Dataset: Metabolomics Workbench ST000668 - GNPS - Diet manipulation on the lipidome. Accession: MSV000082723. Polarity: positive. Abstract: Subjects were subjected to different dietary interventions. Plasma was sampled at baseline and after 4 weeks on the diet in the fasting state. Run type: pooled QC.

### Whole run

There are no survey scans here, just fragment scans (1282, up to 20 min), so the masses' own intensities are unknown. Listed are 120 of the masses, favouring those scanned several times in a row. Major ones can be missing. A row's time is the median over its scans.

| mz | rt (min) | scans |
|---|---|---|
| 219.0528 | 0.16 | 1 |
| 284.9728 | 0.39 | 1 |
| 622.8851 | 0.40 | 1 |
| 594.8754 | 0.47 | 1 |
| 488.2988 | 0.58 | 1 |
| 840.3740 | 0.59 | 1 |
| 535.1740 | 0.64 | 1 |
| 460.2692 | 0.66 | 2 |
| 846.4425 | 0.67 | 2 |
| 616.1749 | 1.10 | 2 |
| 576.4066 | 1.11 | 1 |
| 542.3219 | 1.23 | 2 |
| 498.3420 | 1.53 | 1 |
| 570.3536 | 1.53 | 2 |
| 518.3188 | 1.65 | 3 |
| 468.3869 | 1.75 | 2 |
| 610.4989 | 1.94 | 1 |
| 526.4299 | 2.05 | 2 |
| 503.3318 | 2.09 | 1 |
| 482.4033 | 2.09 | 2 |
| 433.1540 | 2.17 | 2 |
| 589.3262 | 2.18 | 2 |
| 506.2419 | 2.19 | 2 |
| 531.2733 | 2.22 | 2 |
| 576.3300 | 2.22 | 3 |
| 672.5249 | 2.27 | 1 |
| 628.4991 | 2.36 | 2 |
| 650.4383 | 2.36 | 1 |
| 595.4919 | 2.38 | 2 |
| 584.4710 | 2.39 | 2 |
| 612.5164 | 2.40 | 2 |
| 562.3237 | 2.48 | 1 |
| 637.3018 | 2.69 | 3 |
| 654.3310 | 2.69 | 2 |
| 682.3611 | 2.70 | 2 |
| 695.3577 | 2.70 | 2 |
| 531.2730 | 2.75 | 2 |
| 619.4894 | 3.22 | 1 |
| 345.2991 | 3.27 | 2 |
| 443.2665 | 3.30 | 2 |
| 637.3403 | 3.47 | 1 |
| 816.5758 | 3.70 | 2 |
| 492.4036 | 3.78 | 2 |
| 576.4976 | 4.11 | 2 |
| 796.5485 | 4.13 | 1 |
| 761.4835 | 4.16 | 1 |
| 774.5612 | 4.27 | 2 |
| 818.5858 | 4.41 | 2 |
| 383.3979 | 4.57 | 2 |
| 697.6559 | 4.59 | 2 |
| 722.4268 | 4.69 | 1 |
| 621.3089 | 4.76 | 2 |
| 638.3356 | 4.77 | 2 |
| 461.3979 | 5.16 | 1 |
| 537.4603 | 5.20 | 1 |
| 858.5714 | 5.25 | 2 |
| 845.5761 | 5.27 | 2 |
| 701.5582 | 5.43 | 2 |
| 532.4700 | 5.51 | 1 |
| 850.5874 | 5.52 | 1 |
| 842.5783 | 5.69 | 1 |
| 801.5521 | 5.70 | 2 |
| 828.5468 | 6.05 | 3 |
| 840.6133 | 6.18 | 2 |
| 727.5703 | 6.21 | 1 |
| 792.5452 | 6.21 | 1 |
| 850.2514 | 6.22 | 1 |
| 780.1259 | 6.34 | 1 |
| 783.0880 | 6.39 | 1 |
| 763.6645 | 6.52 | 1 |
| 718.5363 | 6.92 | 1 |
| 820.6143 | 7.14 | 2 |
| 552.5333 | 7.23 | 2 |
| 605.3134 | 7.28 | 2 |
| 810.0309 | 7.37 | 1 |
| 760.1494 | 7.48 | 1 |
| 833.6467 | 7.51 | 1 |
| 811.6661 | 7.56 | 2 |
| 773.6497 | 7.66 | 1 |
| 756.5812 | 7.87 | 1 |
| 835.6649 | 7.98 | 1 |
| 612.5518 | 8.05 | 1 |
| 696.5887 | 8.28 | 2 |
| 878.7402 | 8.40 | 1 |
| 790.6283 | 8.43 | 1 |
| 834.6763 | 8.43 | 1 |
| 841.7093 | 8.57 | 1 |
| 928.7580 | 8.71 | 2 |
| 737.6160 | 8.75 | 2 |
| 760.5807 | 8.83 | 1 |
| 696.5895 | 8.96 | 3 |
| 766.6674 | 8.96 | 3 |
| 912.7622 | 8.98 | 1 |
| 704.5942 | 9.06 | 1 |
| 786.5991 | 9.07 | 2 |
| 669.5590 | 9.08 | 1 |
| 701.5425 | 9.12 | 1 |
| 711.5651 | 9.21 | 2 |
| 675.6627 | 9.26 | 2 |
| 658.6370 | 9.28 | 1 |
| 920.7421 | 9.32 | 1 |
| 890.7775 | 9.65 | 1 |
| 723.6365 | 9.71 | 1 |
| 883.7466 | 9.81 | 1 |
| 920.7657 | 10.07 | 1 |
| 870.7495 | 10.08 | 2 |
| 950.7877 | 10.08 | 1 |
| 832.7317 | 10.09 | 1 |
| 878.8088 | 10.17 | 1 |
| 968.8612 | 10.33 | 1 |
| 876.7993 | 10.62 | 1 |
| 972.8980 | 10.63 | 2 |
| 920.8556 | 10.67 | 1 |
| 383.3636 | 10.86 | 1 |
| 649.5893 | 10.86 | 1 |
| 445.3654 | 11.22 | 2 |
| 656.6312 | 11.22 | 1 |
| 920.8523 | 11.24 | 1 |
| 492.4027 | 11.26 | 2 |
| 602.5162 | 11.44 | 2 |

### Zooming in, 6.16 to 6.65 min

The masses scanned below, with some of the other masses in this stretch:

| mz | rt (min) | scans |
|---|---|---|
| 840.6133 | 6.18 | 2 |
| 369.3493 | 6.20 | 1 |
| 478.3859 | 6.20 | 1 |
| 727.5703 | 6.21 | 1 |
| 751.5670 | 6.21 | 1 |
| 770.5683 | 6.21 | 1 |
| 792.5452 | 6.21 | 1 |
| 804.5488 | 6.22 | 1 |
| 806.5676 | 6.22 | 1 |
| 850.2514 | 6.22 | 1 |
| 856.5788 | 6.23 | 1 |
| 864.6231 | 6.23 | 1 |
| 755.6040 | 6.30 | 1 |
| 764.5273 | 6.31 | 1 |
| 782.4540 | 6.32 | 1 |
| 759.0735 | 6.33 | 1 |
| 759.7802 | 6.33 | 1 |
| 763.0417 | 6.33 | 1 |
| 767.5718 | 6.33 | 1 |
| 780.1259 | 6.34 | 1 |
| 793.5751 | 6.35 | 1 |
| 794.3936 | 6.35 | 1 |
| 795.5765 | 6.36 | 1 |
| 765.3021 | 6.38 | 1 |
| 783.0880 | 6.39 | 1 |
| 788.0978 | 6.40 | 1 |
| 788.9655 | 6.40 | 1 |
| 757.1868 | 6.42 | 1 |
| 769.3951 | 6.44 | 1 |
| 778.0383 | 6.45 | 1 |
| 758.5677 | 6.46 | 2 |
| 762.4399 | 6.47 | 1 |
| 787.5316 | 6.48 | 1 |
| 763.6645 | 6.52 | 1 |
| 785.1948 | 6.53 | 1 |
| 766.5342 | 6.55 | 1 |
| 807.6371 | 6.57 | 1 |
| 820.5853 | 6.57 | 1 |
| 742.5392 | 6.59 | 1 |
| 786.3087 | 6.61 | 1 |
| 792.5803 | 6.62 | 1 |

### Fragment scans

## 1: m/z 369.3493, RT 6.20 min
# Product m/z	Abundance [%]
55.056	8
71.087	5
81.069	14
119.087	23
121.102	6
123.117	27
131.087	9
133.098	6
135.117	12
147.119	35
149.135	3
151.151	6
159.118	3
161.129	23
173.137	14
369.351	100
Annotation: Ion formula probably C27H45+.

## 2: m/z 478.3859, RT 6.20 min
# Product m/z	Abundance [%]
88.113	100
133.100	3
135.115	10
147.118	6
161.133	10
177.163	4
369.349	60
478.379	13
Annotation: Ion formula probably C29H52NO4+. Class: Steroids and steroid derivatives.
Peak formulas, by exact mass: m/z 369.349 C27H45+ | m/z 161.133 C12H17+ | m/z 147.118 C11H15+ | m/z 135.115 C10H15+ | m/z 88.113 C5H14N+

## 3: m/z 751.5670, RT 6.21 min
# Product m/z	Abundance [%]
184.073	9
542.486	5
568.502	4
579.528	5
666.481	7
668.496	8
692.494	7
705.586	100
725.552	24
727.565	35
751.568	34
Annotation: Ion formula probably C41H81N2NaO6P+. This scan alone may not settle the call.

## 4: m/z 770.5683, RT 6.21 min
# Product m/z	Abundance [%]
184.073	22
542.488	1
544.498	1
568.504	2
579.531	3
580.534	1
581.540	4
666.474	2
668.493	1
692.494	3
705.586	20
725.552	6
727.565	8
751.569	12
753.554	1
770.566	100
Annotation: Ion formula probably C43H81NO8P+.
Peak formulas, by exact mass: m/z 770.566 C43H81NO8P+ (precursor) | m/z 727.565 C42H80O7P+ | m/z 725.552 C42H78O7P+ | m/z 692.494 C40H71NO6P+ | m/z 579.531 C37H71O4+ | m/z 184.073 C5H15NO4P+

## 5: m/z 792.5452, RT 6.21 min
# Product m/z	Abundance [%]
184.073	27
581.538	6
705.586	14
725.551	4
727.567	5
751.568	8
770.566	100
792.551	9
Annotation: Ion formula probably C43H80NNaO8P+. Another ion of the same compound would help confirm this. Much of the strong signal is not assigned to this ion.

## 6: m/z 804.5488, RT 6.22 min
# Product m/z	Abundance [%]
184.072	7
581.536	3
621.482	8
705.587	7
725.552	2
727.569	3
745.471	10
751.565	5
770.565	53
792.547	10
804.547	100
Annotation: Ion formula probably C44H80NNaO8P+.

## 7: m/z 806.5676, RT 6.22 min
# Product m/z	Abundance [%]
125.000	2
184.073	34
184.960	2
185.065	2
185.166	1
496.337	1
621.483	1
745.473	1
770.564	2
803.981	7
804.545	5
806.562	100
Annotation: PC 38:6, C46H80NO8P, [M+H]+; phosphatidylcholine by its class-specific fragments.
Peak formulas, by exact mass: m/z 806.562 C46H81NO8P+ (precursor) | m/z 496.337 C24H51NO7P+ | m/z 184.073 C5H15NO4P+ | m/z 125.000 C2H6O4P+

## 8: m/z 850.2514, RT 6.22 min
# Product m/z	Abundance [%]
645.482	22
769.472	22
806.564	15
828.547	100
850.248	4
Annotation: Likely siloxane background ion. This scan alone may not settle the call.

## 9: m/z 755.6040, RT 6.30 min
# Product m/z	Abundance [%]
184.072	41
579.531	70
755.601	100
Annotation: Fragments are those of a sphingomyelin. Mass fits SM 38:3;O2, C43H83N2O6P, as [M+H]+. Sum composition; the individual chains are not resolved.
Peak formulas, by exact mass: m/z 755.601 C43H84N2O6P+ (precursor) | m/z 184.072 C5H15NO4P+

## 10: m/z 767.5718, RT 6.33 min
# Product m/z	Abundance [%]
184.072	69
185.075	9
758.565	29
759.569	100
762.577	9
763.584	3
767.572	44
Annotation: Ion formula probably C44H81NO7P+. The selected precursor is its M+1 isotope peak.

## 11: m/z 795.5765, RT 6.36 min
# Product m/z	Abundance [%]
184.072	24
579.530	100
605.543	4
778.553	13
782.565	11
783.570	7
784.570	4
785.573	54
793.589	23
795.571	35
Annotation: Ion formula probably C45H81NO8P+. The selected precursor is its M+1 isotope peak.

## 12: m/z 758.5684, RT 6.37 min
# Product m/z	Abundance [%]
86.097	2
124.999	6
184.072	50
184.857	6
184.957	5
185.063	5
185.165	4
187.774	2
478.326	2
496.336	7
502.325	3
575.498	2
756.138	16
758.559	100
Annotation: PC 34:2, C42H80NO8P, [M+H]+; phosphatidylcholine by its class-specific fragments.
Peak formulas, by exact mass: m/z 502.325 C26H49NO6P+ | m/z 496.336 C24H51NO7P+ | m/z 184.072 C5H15NO4P+ | m/z 124.999 C2H6O4P+ | m/z 86.097 C5H12N+

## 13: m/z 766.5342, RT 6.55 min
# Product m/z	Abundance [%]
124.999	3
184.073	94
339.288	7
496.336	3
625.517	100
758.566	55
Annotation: The ion is C43H77NO8P+.

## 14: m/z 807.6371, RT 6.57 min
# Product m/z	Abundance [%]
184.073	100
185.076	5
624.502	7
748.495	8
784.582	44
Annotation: Tentatively the lipid SM 42:5;O2 (C47H87N2O6P, [M+H]+).
Peak formulas, by exact mass: m/z 184.073 C5H15NO4P+

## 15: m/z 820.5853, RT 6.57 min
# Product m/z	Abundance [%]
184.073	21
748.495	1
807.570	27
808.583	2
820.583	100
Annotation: Ion formula probably C47H83NO8P+.
Peak formulas, by exact mass: m/z 820.583 C47H83NO8P+ (precursor) | m/z 184.073 C5H15NO4P+

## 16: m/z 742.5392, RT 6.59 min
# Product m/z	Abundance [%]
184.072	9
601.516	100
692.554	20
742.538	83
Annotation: Ion formula probably C41H77NO8P+.
Peak formulas, by exact mass: m/z 742.538 C41H77NO8P+ (precursor) | m/z 601.516 C39H69O4+ | m/z 184.072 C5H15NO4P+

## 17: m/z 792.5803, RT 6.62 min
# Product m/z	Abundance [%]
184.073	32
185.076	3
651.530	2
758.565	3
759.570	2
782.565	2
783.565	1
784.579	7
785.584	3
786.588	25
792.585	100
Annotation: Ion formula probably C46H83NO7P+. This scan alone may not settle the call.

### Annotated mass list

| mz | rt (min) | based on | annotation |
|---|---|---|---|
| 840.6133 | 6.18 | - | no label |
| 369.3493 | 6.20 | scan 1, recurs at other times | tentatively C27H45+ (perhaps background, or a peak's tail) |
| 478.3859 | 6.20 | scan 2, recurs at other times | tentatively C29H52NO4+ (perhaps background, or a peak's tail) |
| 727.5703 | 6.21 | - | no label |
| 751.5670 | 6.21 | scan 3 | tentatively C41H81N2NaO6P+ |
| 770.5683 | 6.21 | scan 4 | tentatively C43H81NO8P+ |
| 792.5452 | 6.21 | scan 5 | tentatively C43H80NNaO8P+ (the spectrum may be mixed) |
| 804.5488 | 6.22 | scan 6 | tentatively C44H80NNaO8P+ |
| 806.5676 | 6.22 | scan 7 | PC 38:6, C46H80NO8P [M+H]+ |
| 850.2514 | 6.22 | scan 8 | probably a siloxane background ion |
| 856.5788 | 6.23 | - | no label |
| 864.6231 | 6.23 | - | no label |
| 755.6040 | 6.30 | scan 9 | SM 38:3;O2, C43H83N2O6P [M+H]+ |
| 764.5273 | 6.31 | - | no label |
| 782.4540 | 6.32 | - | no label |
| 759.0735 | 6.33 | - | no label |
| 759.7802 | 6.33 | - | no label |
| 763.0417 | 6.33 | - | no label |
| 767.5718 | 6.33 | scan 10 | perhaps an isotope peak of C44H81NO7P+ |
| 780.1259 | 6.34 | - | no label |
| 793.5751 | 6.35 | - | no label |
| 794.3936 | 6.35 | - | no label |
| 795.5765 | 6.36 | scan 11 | perhaps an isotope peak of C45H81NO8P+ |
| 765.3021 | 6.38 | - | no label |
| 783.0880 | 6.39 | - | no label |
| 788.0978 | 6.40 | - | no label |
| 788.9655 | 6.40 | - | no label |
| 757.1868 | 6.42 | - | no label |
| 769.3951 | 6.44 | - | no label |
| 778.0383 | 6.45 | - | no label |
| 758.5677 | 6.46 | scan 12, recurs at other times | PC 34:2, C42H80NO8P [M+H]+ (perhaps background, or a peak's tail) |
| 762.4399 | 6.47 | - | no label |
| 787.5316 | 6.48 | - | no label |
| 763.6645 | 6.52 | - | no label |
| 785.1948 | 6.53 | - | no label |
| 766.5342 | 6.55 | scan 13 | probably C43H77NO8P+ |
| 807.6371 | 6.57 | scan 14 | tentatively SM 42:5;O2, C47H87N2O6P [M+H]+ |
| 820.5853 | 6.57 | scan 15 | tentatively C47H83NO8P+ |
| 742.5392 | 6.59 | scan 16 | tentatively C41H77NO8P+ |
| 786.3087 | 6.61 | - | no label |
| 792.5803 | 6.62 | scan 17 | tentatively C46H83NO7P+ |